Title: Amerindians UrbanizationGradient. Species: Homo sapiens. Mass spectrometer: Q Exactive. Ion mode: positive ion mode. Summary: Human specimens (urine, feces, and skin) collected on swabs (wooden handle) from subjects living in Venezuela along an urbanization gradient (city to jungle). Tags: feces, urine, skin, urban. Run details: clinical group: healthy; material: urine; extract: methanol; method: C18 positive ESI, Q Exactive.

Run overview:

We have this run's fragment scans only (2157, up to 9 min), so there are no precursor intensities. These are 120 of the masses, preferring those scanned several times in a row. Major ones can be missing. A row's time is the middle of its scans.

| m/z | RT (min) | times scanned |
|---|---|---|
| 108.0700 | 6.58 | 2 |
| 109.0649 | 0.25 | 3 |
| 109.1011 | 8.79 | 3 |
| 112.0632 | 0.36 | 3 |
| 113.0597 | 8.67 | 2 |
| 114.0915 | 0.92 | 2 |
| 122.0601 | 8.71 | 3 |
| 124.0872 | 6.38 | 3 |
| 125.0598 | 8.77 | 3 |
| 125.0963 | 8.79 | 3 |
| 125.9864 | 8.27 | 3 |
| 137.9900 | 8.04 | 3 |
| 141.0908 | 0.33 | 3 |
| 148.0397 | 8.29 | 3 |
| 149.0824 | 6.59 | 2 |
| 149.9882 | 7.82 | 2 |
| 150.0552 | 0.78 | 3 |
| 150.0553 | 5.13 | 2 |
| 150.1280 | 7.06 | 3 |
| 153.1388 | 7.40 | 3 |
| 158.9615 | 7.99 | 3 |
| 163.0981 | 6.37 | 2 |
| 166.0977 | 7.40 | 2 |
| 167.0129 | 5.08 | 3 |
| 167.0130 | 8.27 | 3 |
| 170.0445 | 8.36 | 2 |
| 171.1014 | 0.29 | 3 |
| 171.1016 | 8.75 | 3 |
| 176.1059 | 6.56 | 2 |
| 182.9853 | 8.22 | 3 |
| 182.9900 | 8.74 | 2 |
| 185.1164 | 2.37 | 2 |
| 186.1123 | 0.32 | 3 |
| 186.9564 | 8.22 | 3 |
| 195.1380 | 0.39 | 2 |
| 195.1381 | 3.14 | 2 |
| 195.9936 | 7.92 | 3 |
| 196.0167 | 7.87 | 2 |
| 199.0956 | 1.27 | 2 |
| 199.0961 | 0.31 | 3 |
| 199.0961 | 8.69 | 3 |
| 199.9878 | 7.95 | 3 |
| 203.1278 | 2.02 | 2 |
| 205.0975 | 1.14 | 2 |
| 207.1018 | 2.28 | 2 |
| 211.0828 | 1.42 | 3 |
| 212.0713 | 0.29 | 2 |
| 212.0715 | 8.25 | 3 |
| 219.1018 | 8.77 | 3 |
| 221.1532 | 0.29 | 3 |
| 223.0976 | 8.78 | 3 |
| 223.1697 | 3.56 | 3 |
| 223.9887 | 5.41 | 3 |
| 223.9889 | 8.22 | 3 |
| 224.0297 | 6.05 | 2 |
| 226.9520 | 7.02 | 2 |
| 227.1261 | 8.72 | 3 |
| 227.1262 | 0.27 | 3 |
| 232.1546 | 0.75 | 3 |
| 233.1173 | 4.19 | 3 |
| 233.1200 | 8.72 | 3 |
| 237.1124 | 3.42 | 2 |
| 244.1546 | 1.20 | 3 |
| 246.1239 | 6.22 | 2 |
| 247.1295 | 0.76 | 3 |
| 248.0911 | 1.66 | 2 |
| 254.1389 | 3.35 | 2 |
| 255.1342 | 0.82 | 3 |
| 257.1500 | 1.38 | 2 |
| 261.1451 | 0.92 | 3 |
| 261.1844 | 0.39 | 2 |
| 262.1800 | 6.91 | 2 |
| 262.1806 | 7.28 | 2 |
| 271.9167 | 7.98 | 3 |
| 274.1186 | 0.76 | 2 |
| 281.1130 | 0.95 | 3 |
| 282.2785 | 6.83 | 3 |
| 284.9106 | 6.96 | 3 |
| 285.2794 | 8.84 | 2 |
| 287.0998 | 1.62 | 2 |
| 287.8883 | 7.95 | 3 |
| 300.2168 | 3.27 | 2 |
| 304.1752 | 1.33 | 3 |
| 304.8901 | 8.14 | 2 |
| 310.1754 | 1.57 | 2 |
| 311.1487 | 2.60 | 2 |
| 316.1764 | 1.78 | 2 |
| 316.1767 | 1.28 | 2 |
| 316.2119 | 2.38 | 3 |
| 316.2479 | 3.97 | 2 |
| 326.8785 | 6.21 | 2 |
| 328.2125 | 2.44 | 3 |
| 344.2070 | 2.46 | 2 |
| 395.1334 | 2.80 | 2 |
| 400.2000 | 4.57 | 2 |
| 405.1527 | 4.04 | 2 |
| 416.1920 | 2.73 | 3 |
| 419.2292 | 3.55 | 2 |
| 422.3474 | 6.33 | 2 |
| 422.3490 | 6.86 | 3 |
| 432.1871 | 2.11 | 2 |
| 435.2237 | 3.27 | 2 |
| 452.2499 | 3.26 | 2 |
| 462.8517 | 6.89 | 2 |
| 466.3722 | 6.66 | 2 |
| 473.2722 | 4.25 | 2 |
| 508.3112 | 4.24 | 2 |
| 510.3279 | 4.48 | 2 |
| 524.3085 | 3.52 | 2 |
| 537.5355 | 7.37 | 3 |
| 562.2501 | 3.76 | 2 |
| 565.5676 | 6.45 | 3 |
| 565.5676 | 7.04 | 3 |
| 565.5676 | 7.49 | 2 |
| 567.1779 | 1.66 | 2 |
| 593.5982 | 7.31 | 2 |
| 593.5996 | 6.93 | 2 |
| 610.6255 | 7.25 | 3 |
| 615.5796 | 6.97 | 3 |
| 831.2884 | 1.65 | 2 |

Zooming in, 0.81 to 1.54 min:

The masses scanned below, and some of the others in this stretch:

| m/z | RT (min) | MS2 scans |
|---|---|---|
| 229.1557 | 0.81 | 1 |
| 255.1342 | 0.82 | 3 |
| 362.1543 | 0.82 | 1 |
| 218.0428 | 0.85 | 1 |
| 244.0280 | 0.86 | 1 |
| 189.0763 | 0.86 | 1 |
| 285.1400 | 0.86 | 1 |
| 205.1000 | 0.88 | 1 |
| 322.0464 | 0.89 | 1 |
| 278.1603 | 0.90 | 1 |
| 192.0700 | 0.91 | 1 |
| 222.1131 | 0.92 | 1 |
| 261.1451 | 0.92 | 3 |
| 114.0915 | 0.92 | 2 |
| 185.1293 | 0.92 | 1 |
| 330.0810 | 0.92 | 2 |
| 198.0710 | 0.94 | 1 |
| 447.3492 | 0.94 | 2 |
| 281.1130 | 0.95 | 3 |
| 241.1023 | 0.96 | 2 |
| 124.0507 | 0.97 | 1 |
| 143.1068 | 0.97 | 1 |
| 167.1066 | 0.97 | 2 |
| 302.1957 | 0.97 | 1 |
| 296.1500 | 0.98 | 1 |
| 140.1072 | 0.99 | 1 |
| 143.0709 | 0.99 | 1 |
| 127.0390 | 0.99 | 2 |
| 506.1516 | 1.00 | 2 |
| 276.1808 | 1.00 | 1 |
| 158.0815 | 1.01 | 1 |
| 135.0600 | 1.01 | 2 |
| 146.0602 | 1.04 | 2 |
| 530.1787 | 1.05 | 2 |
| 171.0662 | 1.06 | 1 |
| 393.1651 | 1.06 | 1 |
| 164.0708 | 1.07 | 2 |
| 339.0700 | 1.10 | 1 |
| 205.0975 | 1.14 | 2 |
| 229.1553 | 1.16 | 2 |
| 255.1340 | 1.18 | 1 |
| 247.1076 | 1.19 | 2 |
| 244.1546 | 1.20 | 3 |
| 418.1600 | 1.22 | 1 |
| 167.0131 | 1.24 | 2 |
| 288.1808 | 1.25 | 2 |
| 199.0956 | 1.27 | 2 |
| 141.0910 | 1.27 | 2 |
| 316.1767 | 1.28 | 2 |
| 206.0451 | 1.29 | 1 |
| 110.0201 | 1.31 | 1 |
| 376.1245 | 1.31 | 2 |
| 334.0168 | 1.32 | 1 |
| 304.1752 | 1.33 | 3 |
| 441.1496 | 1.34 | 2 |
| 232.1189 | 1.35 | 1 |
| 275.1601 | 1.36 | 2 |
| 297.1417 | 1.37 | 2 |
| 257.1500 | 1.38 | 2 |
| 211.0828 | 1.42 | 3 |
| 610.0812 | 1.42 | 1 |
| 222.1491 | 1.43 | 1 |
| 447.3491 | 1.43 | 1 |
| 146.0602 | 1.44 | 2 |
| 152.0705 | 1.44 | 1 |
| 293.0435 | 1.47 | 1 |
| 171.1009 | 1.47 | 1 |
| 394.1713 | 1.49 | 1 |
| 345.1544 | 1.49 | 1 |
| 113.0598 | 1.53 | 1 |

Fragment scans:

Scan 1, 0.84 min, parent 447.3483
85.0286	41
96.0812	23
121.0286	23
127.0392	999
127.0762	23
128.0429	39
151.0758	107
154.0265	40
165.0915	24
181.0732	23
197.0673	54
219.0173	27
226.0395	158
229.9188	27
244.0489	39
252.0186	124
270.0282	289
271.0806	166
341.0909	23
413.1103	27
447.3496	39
Tentative composition C28H47O4+. This scan alone may not settle the call. (p = 0.57).
Peak assignments: 85.0286 C4H5O2+ | 127.0392 C6H7O3+ | 151.0758 C9H11O2+ | 447.3496 precursor

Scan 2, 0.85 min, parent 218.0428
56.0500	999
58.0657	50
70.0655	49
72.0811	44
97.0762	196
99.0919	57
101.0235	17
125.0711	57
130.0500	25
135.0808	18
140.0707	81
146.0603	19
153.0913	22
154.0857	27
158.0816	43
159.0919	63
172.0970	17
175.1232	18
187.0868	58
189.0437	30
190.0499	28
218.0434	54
Tentative composition C9H9NNaO4+. This ion alone may not settle the call. (p = 0.59).
Peak assignments: 56.0500 C3H6N+ | 218.0434 precursor

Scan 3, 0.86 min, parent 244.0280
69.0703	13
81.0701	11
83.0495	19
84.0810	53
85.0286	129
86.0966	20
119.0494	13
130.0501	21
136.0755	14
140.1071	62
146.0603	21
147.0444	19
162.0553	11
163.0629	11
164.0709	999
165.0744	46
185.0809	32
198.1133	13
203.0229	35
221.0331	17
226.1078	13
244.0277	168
Mass differences fit SO3 to 164.0709. Ranked ion formulas (unconfirmed): C9H10NO5S+, score 0.54. The first would be C9H9NO5S as [M+H]+. Assuming C9H10NO5S+: fragment formulas: 164.0709 C9H10NO2+, 85.0286 C4H5O2+.

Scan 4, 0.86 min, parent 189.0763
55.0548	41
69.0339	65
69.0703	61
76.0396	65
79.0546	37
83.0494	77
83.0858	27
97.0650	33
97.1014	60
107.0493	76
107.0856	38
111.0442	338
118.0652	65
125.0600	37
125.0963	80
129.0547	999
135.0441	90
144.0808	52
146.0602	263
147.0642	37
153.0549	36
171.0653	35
Likely formula C8H12O5 ([M+H]+, ion C8H13O5+). (p = 0.71).
Chance of each structure for C8H12O5 [M+H]+: 2-[(2S,5R)-5-(carboxymethyl)oxolan-2-yl]acetic acid, O=C(O)CC1CCC(CC(=O)O)O1 (0.41) | none of these (0.59)
Peak assignments: 55.0548 C4H7+ | 69.0339 C4H5O+ | 69.0703 C5H9+ | 83.0494 C5H7O+ | 107.0493 C7H7O+ | 111.0442 C6H7O2+ (C2H6O3 lost) | 129.0547 C6H9O3+ (C2H4O2 lost) | 135.0441 C8H7O2+ (3 H2O lost)

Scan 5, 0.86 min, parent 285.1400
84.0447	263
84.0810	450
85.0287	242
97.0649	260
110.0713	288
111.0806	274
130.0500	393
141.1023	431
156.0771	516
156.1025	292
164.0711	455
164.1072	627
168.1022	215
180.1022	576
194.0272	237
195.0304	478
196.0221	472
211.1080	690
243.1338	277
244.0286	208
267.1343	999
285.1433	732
By mass alone: 156.1025 C8H14NO2+, 85.0287 C4H5O2+, 84.0810 C5H10N+, 84.0447 C4H6NO+.

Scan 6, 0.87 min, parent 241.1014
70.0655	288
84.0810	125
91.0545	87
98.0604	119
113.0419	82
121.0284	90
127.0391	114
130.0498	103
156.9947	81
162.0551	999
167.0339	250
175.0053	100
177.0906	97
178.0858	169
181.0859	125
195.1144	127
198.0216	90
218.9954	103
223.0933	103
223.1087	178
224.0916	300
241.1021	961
By mass alone: 98.0604 C5H8NO+, 91.0545 C7H7+, 84.0810 C5H10N+, 70.0655 C4H8N+.

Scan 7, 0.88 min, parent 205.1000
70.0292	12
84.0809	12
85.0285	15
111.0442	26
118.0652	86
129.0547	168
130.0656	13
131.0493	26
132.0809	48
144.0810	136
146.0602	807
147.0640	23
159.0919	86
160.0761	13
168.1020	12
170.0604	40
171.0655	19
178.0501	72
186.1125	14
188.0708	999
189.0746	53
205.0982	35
Tentative composition C8H17N2O2S+. This ion alone may not settle the call. Much of the strong signal is not assigned to this ion.

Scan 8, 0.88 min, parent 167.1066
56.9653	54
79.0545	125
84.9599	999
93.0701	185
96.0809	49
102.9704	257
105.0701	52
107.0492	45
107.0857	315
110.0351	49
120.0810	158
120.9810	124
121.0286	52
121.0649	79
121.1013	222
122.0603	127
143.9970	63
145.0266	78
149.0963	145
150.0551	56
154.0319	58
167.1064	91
Mass differences fit H2O to 149.0963, CH2O2 to 121.1013, C2H4O2 to 107.0857. By mass alone: 122.0603 C7H8NO+, 121.1013 C9H13+, 120.0810 C8H10N+, 107.0857 C8H11+, 105.0701 C8H9+, 93.0701 C7H9+, 79.0545 C6H7+.

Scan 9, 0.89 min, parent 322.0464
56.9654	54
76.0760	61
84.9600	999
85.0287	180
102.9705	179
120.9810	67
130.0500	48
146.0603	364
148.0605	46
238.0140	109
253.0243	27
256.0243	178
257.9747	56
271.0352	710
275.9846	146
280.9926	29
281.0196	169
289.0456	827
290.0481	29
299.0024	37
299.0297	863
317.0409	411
By mass alone: 85.0287 C4H5O2+, 76.0760 C3H10NO+.

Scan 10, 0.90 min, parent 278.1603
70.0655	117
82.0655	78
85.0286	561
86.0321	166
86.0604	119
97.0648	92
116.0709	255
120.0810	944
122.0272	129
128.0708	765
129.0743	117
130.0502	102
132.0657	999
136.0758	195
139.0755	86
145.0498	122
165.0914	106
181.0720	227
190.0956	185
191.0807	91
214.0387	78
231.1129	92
Likely formula C12H23NO6 ([M+H]+, ion C12H24NO6+). This scan alone may not settle the call. (p = 0.90).
Peak assignments: 70.0655 C4H8N+ | 82.0655 C5H8N+ | 85.0286 C4H5O2+ | 86.0604 C4H8NO+ | 97.0648 C6H9O+ | 116.0709 C5H10NO2+ | 120.0810 C8H10N+ | 128.0708 C6H10NO2+ | 130.0502 C5H8NO3+ | 132.0657 C5H10NO3+ | 136.0758 C8H10NO+ | 139.0755 C8H11O2+ | 145.0498 C6H9O4+ | 165.0914 C10H13O2+

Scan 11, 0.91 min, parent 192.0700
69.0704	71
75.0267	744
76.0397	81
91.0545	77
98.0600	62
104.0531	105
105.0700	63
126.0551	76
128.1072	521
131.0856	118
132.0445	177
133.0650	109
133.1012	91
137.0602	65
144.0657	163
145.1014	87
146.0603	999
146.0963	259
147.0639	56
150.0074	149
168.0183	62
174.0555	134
Tentative composition C7H14NO3S+. This scan alone may not settle the call.

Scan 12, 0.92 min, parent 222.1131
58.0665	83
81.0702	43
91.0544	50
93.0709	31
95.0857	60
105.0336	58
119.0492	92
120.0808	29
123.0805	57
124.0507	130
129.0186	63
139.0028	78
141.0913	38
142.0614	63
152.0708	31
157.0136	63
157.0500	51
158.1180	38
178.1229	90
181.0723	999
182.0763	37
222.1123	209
Tentative composition C12H16NO3+. This scan alone may not settle the call.

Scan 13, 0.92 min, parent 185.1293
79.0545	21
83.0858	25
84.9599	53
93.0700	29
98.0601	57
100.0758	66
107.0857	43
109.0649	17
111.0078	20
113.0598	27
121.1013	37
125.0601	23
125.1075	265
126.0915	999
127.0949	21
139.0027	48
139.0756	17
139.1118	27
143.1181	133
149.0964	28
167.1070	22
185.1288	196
Likely formula C9H16N2O2 ([M+H]+, ion C9H17N2O2+). (p = 0.86).
Chance of each structure for C9H16N2O2 [M+H]+: N-[3-(2-oxopyrrolidin-1-yl)propyl]acetamide, CC(=O)NCCCN1CCCC1=O (0.26) | none of these (0.74)
Peak assignments: 98.0601 C5H8NO+ (C4H9NO lost) | 100.0758 C5H10NO+ (C4H7NO lost) | 107.0857 C8H11+ (CH6N2O2 lost) | 125.1075 C7H13N2+ (C2H4O2 lost) | 126.0915 C7H12NO+ (C2H5NO lost) | 143.1181 C7H15N2O+ (C2H2O lost) | 185.1288 precursor

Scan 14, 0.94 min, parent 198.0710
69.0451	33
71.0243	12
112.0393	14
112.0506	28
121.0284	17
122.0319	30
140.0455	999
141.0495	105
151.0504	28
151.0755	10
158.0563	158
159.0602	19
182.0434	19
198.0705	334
Tentatively 1,7-dimethyluric acid, Cn1c(=O)[nH]c2[nH]c(=O)n(C)c2c1=O (C7H8N4O3, [M+H]+). (p = 0.53) Likely class: Imidazopyrimidines. What was isolated is the M+1 isotope of that ion.

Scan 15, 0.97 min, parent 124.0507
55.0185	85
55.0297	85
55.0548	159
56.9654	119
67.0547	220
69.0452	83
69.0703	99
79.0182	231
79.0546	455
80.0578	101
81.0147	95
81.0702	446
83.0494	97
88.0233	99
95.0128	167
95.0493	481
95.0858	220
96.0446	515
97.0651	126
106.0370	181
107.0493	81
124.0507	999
Ion formula C5H6N3O+; adduct and structure open. Possibly formed in the source.

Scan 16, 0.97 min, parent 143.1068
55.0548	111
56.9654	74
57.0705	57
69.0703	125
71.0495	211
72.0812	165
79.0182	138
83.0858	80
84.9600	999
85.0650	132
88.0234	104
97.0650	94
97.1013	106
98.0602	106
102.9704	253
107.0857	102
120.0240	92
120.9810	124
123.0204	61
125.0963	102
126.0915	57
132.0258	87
Likely formula C8H14O2 ([M+H]+, ion C8H15O2+). Much of the strong signal is not assigned to this ion.

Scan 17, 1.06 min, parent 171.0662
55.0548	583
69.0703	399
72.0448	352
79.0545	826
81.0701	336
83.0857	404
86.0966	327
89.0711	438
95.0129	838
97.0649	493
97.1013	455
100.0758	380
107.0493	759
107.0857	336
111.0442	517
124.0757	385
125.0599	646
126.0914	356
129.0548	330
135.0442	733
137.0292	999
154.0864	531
Mass differences fit 2 H2O to 135.0442, CH2O2 to 125.0599, C2H4O2 to 111.0442, CH2O2 + H2O to 107.0493. By mass alone: 95.0129 C5H3O2+, 89.0711 C3H9N2O+, 83.0857 C6H11+, 81.0701 C6H9+, 79.0545 C6H7+, 69.0703 C5H9+, 55.0548 C4H7+.

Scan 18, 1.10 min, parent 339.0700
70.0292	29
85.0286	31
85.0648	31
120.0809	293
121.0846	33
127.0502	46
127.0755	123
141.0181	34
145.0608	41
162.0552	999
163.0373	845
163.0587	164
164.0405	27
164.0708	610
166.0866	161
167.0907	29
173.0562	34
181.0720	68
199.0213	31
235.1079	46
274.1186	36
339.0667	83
Mass differences fit C6H8O6 to 163.0373. By mass alone: 120.0809 C8H10N+. Ranked ion formulas (unconfirmed): C9H16N4O8P+, score 0.18.

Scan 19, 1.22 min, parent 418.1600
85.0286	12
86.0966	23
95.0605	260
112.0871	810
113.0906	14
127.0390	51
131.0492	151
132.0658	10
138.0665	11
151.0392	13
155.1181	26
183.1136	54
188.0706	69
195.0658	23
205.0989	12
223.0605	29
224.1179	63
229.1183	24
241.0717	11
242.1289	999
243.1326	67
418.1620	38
Likely formula C20H23N3O7 ([M+H]+, ion C20H24N3O7+). (p = 0.85). Likely class: Organooxygen compounds.
Chance of each structure for C20H23N3O7 [M+H]+: O=C(C=Cc1ccccc1)NCCc1cn(C2OC(C(=O)O)C(O)C(O)C2O)cn1 (in silico) (0.13) | O=C(C=Cc1ccccc1)NCCc1cncn1C1OC(C(=O)O)C(O)C(O)C1O (in silico) (0.03) | none of these (0.84)
Peak assignments: 95.0605 C5H7N2+ | 112.0871 C5H10N3+ | 127.0390 C6H7O3+ | 131.0492 C9H7O+ | 183.1136 C9H15N2O2+ | 188.0706 C11H10NO2+ | 224.1179 C14H14N3+ | 242.1289 C14H16N3O+ | 418.1620 precursor

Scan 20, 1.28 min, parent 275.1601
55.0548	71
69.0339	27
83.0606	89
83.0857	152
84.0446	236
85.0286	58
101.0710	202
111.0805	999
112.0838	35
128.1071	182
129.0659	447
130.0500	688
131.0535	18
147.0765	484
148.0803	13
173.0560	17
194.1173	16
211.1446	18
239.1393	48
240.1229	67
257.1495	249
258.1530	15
Likely formula C12H22N2O5 ([M+H]+, ion C12H23N2O5+). (p = 0.99). Likely class: Carboxylic acids and derivatives.
Peak assignments: 55.0548 C4H7+ | 83.0606 C4H7N2+ | 83.0857 C6H11+ | 84.0446 C4H6NO+ | 85.0286 C4H5O2+ | 101.0710 C4H9N2O+ | 111.0805 C7H11O+ | 128.1071 C7H14NO+ | 129.0659 C5H9N2O2+ | 130.0500 C5H8NO3+ | 147.0765 C5H11N2O3+ | 239.1393 C12H19N2O3+ (2 H2O lost) | 240.1229 C12H18NO4+ (H2O + NH3 lost) | 257.1495 C12H21N2O4+ (H2O lost)

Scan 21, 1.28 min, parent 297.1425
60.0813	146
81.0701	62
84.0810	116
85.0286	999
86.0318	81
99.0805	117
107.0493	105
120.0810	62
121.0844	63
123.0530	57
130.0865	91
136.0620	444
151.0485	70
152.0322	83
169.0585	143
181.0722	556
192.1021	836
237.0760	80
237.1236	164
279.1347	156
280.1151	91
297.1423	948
Appears at about the same time as scan 20, and together they fit one molecule, C12H22N2O5, as [M+H]+ there and [M+Na]+ here. That would make the ion C12H22N2NaO5+.
Chance of each structure for C12H22N2O5 [M+Na]+: N(2)-(3-hydroxy-3-methylhexanoyl)-glutamine, CCCC(C)(O)CC(=O)NC(CCC(N)=O)C(=O)O (0.07) | 5-amino-2-(3-hydroxyheptanoylamino)-5-oxopentanoic acid, CCCCC(O)CC(=O)NC(CCC(N)=O)C(=O)O (in silico) (0.03) | none of these (0.90)
Peak assignments: 60.0813 C3H10N+ | 81.0701 C6H9+ | 84.0810 C5H10N+ | 85.0286 C4H5O2+ | 99.0805 C6H11O+ | 107.0493 C7H7O+ | 120.0810 C8H10N+ | 123.0530 C4H8N2NaO+ | 130.0865 C6H12NO2+ | 151.0485 C5H8N2NaO2+ | 152.0322 C5H7NNaO3+ | 169.0585 C5H10N2NaO3+ | 192.1021 C11H14NO2+ | 237.1236 C12H17N2O3+ | 280.1151 C12H19NNaO5+ (NH3 lost) | 297.1423 precursor

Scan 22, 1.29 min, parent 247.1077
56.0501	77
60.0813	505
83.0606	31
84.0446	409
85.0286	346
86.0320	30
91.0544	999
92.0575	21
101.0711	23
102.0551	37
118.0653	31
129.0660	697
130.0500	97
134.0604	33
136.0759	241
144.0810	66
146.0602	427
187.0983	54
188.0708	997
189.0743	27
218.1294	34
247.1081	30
Ion formula C13H15N2O3+; adduct and structure open. (p = 1.00). Likely class: Carboxylic acids and derivatives.
Peak assignments: 56.0501 C3H6N+ | 60.0813 C3H10N+ | 84.0446 C4H6NO+ | 85.0286 C4H5O2+ | 91.0544 C7H7+ | 129.0660 C5H9N2O2+ | 130.0500 C5H8NO3+ | 136.0759 C8H10NO+ | 144.0810 C10H10N+ | 146.0602 C9H8NO+ | 188.0708 C11H10NO2+ (C2H5NO lost) | 247.1081 precursor

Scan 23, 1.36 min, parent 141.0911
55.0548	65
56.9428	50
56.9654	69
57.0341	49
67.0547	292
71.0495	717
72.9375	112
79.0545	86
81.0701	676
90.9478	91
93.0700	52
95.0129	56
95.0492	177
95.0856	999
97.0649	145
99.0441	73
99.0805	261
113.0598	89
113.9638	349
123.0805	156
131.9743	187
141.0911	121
Ion formula C8H13O2+; adduct and structure open. (p = 1.00).
Peak assignments: 55.0548 C4H7+ (C4H6O2 lost) | 57.0341 C3H5O+ (C5H8O lost) | 67.0547 C5H7+ (C3H6O2 lost) | 71.0495 C4H7O+ (C4H6O lost) | 79.0545 C6H7+ (C2H6O2 lost) | 81.0701 C6H9+ (C2H4O2 lost) | 93.0700 C7H9+ (CH4O2 lost) | 95.0492 C6H7O+ (C2H6O lost) | 95.0856 C7H11+ (CH2O2 lost) | 97.0649 C6H9O+ (C2H4O lost) | 99.0441 C5H7O2+ (C3H6 lost) | 99.0805 C6H11O+ (C2H2O lost) | 113.0598 C6H9O2+ (C2H4 lost) | 123.0805 C8H11O+ (H2O lost) | 141.0911 precursor

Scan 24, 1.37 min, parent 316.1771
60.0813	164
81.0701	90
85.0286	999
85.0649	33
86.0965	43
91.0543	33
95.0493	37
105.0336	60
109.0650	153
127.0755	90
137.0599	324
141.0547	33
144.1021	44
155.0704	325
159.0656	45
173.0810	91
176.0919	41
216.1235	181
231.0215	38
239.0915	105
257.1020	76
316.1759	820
Lipid: CAR 8:2;O2 (C15H25NO6, [M+H]+). The places of the oxygens and of any double bond are not determined.
Peak assignments: 60.0813 C3H10N+ | 81.0701 C6H9+ | 85.0286 C4H5O2+ | 86.0965 C5H12N+ | 105.0336 C7H5O+ | 109.0650 C7H9O+ | 127.0755 C7H11O2+ | 137.0599 C8H9O2+ | 144.1021 C7H14NO2+ | 155.0704 C8H11O3+ | 159.0656 C7H11O4+ | 173.0810 C8H13O4+ | 176.0919 C7H14NO4+ | 216.1235 C10H18NO4+ | 239.0915 C12H15O5+ | 257.1020 C12H17O6+ (C3H9N lost) | 316.1759 precursor

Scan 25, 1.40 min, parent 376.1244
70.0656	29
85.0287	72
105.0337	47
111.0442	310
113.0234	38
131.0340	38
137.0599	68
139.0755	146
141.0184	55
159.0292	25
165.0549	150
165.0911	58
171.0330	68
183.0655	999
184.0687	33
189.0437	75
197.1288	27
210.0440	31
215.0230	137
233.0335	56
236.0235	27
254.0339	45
Likely formula C15H18O10 ([M+NH4]+, ion C15H22NO10+). (p = 0.95).
Peak assignments: 85.0287 C4H5O2+ | 105.0337 C7H5O+ | 111.0442 C6H7O2+ | 137.0599 C8H9O2+ | 139.0755 C8H11O2+ | 141.0184 C6H5O4+ | 165.0549 C9H9O3+ | 165.0911 C10H13O2+ | 183.0655 C9H11O4+

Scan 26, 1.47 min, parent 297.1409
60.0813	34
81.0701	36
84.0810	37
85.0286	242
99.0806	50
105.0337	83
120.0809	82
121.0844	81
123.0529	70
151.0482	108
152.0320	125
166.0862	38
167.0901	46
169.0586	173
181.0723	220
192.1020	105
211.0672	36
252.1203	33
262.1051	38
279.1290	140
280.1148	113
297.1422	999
Elutes with scan 20, and the two masses fit one molecule, C12H22N2O5, as [M+H]+ there and [M+Na]+ here. So this ion is probably C12H22N2NaO5+.
Chance of each structure for C12H22N2O5 [M+Na]+: N(2)-(3-hydroxy-3-methylhexanoyl)-glutamine, CCCC(C)(O)CC(=O)NC(CCC(N)=O)C(=O)O (0.07) | 5-amino-2-(3-hydroxyheptanoylamino)-5-oxopentanoic acid, CCCCC(O)CC(=O)NC(CCC(N)=O)C(=O)O (in silico) (0.03) | none of these (0.90)
Peak assignments: 60.0813 C3H10N+ | 81.0701 C6H9+ | 84.0810 C5H10N+ | 85.0286 C4H5O2+ | 99.0806 C6H11O+ | 105.0337 C7H5O+ | 120.0809 C8H10N+ | 123.0529 C4H8N2NaO+ | 151.0482 C5H8N2NaO2+ | 152.0320 C5H7NNaO3+ | 166.0862 C9H12NO2+ | 169.0586 C5H10N2NaO3+ | 192.1020 C11H14NO2+ | 252.1203 C11H19NNaO4+ (CH3NO lost) | 280.1148 C12H19NNaO5+ (NH3 lost) | 297.1422 precursor

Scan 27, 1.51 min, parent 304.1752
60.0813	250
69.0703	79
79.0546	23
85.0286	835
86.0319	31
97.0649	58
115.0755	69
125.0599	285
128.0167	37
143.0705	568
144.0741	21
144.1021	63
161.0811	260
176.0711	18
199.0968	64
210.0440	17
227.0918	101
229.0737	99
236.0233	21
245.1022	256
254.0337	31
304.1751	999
Level 3: CAR 7:1;O2 | C14H25NO6 | [M+H]+. The places of the oxygens and of any double bond are not determined.
Peak assignments: 60.0813 C3H10N+ | 69.0703 C5H9+ | 85.0286 C4H5O2+ | 97.0649 C6H9O+ | 115.0755 C6H11O2+ | 125.0599 C7H9O2+ | 143.0705 C7H11O3+ | 144.1021 C7H14NO2+ | 161.0811 C7H13O4+ | 199.0968 C10H15O4+ | 227.0918 C11H15O5+ | 245.1022 C11H17O6+ (C3H9N lost) | 304.1751 precursor

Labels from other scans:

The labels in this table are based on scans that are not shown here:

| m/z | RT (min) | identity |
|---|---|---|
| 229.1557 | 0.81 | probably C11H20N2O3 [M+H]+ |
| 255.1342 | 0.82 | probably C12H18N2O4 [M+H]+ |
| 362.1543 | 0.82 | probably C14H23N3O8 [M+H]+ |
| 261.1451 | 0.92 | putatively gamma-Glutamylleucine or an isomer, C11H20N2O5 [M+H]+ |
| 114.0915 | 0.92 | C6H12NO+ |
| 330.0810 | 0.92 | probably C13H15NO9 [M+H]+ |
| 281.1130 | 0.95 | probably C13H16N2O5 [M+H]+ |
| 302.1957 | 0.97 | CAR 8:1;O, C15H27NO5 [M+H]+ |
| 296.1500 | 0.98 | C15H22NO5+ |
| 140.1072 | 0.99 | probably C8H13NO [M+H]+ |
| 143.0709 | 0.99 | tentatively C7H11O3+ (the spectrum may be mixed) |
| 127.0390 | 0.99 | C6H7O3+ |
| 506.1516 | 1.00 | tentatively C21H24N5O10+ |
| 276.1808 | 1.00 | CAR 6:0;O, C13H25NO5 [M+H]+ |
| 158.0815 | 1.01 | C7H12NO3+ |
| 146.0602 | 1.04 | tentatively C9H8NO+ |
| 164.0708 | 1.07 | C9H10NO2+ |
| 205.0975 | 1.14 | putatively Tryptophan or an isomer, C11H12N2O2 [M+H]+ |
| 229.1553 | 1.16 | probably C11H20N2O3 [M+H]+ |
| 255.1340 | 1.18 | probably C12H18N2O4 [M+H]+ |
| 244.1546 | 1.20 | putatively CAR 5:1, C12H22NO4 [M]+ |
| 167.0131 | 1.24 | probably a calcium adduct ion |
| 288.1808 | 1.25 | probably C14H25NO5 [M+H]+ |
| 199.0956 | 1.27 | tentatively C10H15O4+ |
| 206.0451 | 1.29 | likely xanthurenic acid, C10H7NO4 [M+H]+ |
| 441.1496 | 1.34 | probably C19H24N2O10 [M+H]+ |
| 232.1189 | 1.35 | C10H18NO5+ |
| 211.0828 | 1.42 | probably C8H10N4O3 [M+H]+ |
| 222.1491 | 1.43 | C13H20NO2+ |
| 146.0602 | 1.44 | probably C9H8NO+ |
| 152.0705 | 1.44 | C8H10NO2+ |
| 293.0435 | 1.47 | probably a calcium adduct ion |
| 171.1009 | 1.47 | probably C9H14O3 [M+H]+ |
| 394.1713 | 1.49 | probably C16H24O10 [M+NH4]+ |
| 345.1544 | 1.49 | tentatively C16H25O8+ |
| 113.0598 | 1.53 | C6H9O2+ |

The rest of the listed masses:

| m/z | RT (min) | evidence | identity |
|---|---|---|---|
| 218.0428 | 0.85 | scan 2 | tentatively C9H9NNaO4+ |
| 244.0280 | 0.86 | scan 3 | unknown |
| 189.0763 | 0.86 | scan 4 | probably C8H12O5 [M+H]+ |
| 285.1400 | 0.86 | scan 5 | unknown |
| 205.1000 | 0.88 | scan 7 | tentatively C8H17N2O2S+ (the spectrum may be mixed) |
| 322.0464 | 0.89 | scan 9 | unknown |
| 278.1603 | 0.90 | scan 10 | probably C12H23NO6 [M+H]+ |
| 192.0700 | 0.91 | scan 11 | tentatively C7H14NO3S+ |
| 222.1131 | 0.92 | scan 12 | tentatively C12H16NO3+ |
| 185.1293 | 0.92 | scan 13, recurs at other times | probably C9H16N2O2 [M+H]+ (perhaps background, or a peak's tail) |
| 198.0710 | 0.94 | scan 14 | perhaps an isotope peak of C7H9N4O3+ |
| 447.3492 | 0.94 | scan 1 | tentatively C28H47O4+ |
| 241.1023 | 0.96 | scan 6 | unknown |
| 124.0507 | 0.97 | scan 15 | probably C5H6N3O+ |
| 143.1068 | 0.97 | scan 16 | probably C8H14O2 [M+H]+ (the spectrum may be mixed) |
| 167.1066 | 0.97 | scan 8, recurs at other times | unknown (perhaps background, or a peak's tail) |
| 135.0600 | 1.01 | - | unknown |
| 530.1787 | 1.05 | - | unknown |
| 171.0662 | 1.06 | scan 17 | unknown |
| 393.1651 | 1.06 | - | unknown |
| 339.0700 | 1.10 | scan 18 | unknown |
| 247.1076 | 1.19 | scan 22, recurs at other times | C13H15N2O3+ (perhaps background, or a peak's tail) |
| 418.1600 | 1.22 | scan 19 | probably C20H23N3O7 [M+H]+ |
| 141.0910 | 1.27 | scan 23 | C8H13O2+ |
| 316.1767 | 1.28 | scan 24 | CAR 8:2;O2, C15H25NO6 [M+H]+ |
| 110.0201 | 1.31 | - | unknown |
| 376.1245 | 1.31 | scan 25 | probably C15H18O10 [M+NH4]+ |
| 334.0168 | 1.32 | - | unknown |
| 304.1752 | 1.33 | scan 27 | CAR 7:1;O2, C14H25NO6 [M+H]+ |
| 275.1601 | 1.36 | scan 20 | probably C12H22N2O5 [M+H]+ |
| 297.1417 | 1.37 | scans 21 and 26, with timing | probably [M+Na]+ of the molecule that gives 275.1601 (C12H22N2O5) |
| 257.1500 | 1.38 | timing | probably [M+H-H2O]+ of the molecule that gives 275.1601 (C12H22N2O5) |
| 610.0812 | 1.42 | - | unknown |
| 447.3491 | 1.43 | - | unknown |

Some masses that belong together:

- At 1.36 min, 3 masses probably come from one molecule, C12H22N2O5: 275.1601 [M+H]+, 297.1417 [M+Na]+ and 257.1500 [M+H-H2O]+.